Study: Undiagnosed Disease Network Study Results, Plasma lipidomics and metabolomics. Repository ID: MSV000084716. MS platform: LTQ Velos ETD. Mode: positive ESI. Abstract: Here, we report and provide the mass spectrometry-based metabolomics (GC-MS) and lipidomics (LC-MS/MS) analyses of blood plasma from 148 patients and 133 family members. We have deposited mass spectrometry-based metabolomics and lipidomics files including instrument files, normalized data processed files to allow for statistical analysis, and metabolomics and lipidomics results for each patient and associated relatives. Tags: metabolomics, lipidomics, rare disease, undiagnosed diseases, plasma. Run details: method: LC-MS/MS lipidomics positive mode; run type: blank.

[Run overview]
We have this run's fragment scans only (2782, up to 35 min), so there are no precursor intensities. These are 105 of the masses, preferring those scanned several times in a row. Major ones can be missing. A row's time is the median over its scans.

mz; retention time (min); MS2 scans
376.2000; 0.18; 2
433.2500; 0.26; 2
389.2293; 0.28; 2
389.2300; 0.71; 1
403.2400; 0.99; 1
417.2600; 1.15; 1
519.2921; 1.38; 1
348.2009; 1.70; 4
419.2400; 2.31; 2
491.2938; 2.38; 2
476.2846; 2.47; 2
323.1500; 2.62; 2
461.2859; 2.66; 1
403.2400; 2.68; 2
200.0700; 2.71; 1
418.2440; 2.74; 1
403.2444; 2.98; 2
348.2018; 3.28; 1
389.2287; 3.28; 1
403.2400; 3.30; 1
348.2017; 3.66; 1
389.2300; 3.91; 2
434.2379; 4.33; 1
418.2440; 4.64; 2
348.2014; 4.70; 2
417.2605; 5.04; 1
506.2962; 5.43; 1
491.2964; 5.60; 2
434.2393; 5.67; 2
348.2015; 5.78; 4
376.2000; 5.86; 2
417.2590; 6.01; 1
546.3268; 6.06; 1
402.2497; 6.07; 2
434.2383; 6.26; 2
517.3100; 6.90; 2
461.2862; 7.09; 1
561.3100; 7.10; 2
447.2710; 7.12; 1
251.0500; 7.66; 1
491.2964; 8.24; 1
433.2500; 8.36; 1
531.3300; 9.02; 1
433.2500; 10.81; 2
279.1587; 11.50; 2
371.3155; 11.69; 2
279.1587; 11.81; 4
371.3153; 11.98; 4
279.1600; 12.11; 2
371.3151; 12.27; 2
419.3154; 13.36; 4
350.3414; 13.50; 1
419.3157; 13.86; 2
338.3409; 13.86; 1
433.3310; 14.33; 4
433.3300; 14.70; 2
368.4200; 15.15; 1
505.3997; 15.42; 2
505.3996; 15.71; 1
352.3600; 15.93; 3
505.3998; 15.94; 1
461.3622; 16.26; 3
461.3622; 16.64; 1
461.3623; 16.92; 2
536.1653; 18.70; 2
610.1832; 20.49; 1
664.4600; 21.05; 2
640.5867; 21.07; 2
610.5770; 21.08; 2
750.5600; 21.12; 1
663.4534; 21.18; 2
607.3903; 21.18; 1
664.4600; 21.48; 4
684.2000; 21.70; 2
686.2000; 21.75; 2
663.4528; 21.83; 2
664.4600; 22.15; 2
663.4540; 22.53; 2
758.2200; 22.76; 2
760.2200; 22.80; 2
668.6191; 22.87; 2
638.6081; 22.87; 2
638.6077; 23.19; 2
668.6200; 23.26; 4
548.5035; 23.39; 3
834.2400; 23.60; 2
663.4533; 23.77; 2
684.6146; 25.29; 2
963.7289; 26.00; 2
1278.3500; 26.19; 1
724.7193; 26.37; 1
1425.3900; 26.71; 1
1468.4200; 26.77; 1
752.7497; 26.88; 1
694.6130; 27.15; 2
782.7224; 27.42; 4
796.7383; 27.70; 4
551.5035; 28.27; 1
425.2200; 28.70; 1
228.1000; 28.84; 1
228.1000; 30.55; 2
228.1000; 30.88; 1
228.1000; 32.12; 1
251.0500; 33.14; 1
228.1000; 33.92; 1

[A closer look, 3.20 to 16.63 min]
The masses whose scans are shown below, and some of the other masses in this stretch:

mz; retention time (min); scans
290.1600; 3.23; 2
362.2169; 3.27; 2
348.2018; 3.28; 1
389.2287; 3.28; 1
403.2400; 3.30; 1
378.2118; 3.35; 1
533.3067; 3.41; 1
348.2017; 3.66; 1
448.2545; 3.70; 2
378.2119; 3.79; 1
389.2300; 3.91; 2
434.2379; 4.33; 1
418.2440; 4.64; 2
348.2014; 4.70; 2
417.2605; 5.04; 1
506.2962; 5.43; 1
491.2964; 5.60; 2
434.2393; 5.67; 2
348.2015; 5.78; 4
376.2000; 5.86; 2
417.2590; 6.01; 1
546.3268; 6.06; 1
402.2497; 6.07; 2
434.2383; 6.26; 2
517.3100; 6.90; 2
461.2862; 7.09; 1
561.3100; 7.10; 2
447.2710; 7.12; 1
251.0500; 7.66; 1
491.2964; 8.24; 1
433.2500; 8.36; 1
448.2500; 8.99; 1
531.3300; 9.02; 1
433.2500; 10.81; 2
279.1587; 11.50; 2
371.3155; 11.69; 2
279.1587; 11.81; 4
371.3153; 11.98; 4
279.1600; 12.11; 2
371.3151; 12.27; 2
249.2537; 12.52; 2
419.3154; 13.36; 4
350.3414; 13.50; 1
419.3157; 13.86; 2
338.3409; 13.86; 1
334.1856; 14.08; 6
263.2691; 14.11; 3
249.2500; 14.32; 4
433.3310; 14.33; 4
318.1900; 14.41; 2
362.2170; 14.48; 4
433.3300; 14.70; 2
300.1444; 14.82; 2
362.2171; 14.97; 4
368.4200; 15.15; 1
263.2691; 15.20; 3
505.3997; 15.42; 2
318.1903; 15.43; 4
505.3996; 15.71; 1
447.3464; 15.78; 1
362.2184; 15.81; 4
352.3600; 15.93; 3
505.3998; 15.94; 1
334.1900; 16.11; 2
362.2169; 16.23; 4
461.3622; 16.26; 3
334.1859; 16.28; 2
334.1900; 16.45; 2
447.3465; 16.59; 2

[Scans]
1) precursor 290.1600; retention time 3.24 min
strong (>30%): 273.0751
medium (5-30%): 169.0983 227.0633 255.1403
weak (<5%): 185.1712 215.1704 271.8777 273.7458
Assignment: Ion formula C13H24NO6+; adduct and structure open. A better scan would help confirm this. Some main peaks are unassigned, so the spectrum may be mixed.

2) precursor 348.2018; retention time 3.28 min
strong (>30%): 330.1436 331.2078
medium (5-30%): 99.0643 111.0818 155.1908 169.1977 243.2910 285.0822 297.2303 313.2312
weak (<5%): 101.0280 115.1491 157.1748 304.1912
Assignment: Best ion formula, uncertain: C16H30NO7+. A better scan would help confirm this. Some main peaks are unassigned, so the spectrum may be mixed.

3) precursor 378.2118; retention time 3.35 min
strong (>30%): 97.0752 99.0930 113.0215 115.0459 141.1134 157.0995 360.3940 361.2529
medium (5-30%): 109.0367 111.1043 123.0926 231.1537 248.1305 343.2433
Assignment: Best ion formula, uncertain: C17H32NO8+. A better scan would help confirm this. Some main peaks are unassigned, so the spectrum may be mixed.

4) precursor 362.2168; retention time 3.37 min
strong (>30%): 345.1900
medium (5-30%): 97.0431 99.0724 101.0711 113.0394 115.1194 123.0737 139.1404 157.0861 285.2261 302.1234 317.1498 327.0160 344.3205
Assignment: Ion C17H32NO7+, likely [M+NH4]+ of C17H28O7; structure open. A better scan would help confirm this. Estimated probability 0.72.
Assigned peaks: 345.1900: C17H29O7+ (loss of NH3); 157.0861: C8H13O3+; 113.0394: C9H5+

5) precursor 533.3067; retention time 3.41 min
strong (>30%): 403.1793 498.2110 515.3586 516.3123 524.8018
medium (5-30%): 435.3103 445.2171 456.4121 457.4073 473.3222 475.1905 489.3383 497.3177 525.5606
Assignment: Best ion formula, uncertain: C25H45N2O10+. Another ion of the same compound would help confirm this. Some main peaks are unassigned, so the spectrum may be mixed.

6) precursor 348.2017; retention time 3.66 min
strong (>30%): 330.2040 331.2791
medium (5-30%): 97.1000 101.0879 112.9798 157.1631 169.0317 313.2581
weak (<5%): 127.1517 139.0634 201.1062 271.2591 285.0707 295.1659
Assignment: Best ion formula, uncertain: C16H30NO7+. A better scan would help confirm this. Some main peaks are unassigned, so the spectrum may be mixed.

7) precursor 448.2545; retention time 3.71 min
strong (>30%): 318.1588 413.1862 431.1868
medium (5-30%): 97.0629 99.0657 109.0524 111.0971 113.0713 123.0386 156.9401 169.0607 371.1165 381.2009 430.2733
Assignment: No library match. Formula: undetermined. Small ions: 169.0607 C7H9N2O3+, 113.0713 C5H9N2O+.

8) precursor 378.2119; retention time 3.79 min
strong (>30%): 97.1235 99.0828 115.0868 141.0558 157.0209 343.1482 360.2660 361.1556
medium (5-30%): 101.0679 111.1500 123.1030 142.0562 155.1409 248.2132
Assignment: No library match. Formula: undetermined. Small ions: 115.0868 C5H11N2O+.

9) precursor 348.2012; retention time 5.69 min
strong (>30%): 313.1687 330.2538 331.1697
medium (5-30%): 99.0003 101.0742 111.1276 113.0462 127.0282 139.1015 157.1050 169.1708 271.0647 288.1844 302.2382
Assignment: Best ion formula, uncertain: C16H30NO7+. A better scan would help confirm this.

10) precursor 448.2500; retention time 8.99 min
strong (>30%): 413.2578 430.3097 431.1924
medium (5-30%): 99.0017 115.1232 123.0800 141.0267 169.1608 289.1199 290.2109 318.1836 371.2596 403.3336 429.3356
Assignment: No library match. Formula: undetermined. Small ions: 123.0800 C8H11O+, 115.1232 C6H15N2+.

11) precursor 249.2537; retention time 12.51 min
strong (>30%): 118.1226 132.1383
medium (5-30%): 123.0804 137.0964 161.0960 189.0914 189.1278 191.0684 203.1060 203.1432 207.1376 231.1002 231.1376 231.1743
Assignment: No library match. Formula: undetermined. Small ions: 132.1383 C7H18NO+, 118.1226 C6H16NO+.

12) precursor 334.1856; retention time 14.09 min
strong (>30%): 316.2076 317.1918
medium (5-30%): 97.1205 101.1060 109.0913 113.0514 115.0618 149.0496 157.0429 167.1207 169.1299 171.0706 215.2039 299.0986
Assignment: Best ion formula, uncertain: C15H28NO7+. A better scan would help confirm this. Some main peaks are unassigned, so the spectrum may be mixed.

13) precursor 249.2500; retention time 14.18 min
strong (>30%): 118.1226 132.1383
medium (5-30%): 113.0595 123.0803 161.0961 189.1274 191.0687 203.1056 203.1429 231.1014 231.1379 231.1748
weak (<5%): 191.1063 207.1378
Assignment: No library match. Formula: undetermined.

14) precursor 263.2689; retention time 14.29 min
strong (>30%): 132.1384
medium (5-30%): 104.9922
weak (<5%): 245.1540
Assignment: Best ion formula, uncertain: C14H35N2O2+. Estimated probability 0.74.
Assigned peaks: 132.1384: C7H18NO+

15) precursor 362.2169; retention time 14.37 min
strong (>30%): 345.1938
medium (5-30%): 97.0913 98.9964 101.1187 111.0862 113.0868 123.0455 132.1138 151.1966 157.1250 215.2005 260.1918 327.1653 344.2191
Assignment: Ion formula C17H32NO7+; adduct and structure open. A better scan would help confirm this.

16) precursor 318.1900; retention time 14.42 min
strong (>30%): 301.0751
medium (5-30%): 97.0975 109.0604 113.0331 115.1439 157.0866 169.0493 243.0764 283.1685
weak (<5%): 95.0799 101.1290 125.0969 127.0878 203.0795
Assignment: Ion formula C15H28NO6+; adduct and structure open. A better scan would help confirm this. Some main peaks are unassigned, so the spectrum may be mixed.

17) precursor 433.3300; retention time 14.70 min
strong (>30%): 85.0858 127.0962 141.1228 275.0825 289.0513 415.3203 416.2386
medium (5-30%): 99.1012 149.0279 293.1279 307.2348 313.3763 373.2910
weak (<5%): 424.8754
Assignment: Best ion formula, uncertain: C27H45O4+. A better scan would help confirm this. Some main peaks are unassigned, so the spectrum may be mixed.

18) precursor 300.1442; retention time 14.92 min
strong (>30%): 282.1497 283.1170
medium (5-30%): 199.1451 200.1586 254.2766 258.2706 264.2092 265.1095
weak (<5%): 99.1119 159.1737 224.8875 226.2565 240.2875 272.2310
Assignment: Best ion formula, uncertain: C14H22NO6+. Estimated probability 0.57.
Assigned peaks: 283.1170: C14H19O6+ (loss of NH3)

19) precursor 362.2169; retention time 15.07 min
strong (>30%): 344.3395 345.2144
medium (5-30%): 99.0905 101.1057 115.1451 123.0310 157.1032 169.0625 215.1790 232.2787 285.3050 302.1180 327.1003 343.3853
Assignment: Ion formula C17H32NO7+; adduct and structure open. A better scan would help confirm this. Some main peaks are unassigned, so the spectrum may be mixed.

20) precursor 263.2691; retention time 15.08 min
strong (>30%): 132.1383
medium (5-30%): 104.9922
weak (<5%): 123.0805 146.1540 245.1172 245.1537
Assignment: Best ion formula, uncertain: C14H35N2O2+. Estimated probability 0.74.
Assigned peaks: 132.1383: C7H18NO+

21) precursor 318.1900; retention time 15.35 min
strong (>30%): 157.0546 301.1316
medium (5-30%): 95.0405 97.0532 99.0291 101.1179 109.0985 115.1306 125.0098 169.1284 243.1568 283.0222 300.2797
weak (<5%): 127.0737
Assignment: Ion formula C15H28NO6+; adduct and structure open. A better scan would help confirm this. Some main peaks are unassigned, so the spectrum may be mixed.

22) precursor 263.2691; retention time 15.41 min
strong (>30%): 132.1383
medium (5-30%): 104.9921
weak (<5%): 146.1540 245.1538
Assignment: Best ion formula, uncertain: C14H35N2O2+. Estimated probability 0.74.
Assigned peaks: 132.1383: C7H18NO+

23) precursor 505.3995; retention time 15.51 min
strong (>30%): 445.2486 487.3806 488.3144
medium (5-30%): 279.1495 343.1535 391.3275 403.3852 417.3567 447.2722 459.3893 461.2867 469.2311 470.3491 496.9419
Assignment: Best ion formula, uncertain: C30H53N2O4+. A better scan would help confirm this. Some main peaks are unassigned, so the spectrum may be mixed.

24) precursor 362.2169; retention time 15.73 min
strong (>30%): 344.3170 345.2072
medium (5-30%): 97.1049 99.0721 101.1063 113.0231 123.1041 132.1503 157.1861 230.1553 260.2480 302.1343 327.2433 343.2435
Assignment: Ion formula C17H32NO7+; adduct and structure open. A better scan would help confirm this. Some main peaks are unassigned, so the spectrum may be mixed.

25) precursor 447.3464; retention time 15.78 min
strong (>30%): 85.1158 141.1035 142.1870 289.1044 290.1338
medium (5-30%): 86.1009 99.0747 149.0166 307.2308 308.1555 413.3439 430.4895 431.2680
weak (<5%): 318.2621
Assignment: Best ion formula, uncertain: C28H47O4+. A better scan would help confirm this. Some main peaks are unassigned, so the spectrum may be mixed.

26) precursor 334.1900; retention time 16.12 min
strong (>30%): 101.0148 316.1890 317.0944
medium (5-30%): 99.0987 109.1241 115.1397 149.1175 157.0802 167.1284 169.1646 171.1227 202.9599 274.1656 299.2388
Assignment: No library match. Formula: undetermined. Small ions: 149.1175 C7H17O3+.

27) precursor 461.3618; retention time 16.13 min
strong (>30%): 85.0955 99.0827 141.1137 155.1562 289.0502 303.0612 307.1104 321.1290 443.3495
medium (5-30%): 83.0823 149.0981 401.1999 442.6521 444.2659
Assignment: Ion formula C29H49O4+; adduct and structure open. A better scan would help confirm this. Some main peaks are unassigned, so the spectrum may be mixed.

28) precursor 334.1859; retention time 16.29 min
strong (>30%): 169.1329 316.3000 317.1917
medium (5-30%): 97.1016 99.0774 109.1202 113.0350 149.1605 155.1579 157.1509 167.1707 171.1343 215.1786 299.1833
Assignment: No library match. Formula: undetermined. Small ions: 113.0350 C4H5N2O2+, 97.1016 C7H13+.

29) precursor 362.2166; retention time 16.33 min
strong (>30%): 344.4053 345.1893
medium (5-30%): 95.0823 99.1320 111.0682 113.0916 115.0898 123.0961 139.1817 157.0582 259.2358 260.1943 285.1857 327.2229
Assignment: Ion formula C17H32NO7+; adduct and structure open. A better scan would help confirm this.

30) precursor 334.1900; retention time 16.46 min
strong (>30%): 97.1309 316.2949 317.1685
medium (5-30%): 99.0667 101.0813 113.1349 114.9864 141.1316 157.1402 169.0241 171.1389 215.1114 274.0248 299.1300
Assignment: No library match. Formula: undetermined. Small ions: 99.0667 C3H7N4+.

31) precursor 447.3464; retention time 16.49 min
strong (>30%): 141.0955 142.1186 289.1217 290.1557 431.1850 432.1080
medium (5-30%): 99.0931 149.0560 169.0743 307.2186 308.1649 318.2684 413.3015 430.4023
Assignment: Best ion formula, uncertain: C28H47O4+. A better scan would help confirm this. Some main peaks are unassigned, so the spectrum may be mixed.

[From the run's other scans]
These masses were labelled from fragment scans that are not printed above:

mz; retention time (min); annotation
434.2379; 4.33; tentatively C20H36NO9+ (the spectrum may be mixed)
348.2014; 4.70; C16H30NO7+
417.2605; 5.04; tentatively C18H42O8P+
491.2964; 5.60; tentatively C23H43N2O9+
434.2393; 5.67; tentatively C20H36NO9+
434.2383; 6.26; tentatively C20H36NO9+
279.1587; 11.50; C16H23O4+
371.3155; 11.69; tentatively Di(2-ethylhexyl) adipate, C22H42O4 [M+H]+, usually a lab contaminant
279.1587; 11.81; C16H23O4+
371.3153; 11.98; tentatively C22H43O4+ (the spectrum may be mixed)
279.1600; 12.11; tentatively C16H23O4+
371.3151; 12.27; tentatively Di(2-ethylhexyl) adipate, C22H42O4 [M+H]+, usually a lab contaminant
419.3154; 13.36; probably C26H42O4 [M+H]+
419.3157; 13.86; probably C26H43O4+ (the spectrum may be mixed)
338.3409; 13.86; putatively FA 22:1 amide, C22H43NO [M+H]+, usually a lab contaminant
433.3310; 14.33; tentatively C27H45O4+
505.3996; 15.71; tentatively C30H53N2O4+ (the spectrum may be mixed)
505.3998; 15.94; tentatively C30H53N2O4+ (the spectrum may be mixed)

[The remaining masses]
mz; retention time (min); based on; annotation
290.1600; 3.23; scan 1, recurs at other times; probably C13H24NO6+ (the spectrum may be mixed) (perhaps background, or a peak's tail)
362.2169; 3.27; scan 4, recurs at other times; probably C17H28O7 [M+NH4]+ (perhaps background, or a peak's tail)
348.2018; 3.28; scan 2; tentatively C16H30NO7+ (the spectrum may be mixed)
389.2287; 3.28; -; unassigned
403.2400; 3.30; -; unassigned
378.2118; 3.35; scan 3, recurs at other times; tentatively C17H32NO8+ (the spectrum may be mixed) (perhaps background, or a peak's tail)
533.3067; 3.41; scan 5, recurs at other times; tentatively C25H45N2O10+ (the spectrum may be mixed) (perhaps background, or a peak's tail)
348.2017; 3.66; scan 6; tentatively C16H30NO7+ (the spectrum may be mixed)
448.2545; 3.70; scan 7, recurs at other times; unassigned (perhaps background, or a peak's tail)
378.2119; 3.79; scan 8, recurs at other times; unassigned (perhaps background, or a peak's tail)
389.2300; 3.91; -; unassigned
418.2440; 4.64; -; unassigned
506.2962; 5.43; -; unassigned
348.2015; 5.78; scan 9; tentatively C16H30NO7+
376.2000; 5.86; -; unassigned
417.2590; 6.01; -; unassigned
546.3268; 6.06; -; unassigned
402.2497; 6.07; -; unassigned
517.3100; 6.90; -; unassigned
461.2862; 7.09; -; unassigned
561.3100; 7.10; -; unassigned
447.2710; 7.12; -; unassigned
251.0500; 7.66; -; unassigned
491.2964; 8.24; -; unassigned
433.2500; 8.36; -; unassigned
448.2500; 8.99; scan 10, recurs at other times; unassigned (perhaps background, or a peak's tail)
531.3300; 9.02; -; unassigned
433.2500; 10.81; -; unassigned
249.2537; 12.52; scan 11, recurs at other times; unassigned (perhaps background, or a peak's tail)
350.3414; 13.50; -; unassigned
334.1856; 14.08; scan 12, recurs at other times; tentatively C15H28NO7+ (the spectrum may be mixed) (perhaps background, or a peak's tail)
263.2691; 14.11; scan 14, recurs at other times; tentatively C14H35N2O2+ (perhaps background, or a peak's tail)
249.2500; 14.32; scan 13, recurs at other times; unassigned (perhaps background, or a peak's tail)
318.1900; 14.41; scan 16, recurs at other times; probably C15H28NO6+ (the spectrum may be mixed) (perhaps background, or a peak's tail)
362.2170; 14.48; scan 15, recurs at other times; probably C17H32NO7+ (perhaps background, or a peak's tail)
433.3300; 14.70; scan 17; tentatively C27H45O4+ (the spectrum may be mixed)
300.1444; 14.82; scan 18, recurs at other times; tentatively C14H22NO6+ (perhaps background, or a peak's tail)
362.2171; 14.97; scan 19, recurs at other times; probably C17H32NO7+ (the spectrum may be mixed) (perhaps background, or a peak's tail)
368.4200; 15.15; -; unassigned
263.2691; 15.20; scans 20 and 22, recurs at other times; tentatively C14H35N2O2+ (perhaps background, or a peak's tail)
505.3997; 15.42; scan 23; tentatively C30H53N2O4+ (the spectrum may be mixed)
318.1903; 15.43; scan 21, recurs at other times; probably C15H28NO6+ (the spectrum may be mixed) (perhaps background, or a peak's tail)
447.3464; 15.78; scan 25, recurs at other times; tentatively C28H47O4+ (the spectrum may be mixed) (perhaps background, or a peak's tail)
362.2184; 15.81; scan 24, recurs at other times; probably C17H32NO7+ (the spectrum may be mixed) (perhaps background, or a peak's tail)
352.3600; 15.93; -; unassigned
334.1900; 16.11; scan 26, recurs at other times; unassigned (perhaps background, or a peak's tail)
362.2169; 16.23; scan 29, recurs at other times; probably C17H32NO7+ (perhaps background, or a peak's tail)
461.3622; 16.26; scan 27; probably C29H49O4+ (the spectrum may be mixed)
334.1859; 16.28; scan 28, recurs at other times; unassigned (perhaps background, or a peak's tail)
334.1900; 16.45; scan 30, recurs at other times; unassigned (perhaps background, or a peak's tail)
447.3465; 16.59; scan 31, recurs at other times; tentatively C28H47O4+ (the spectrum may be mixed) (perhaps background, or a peak's tail)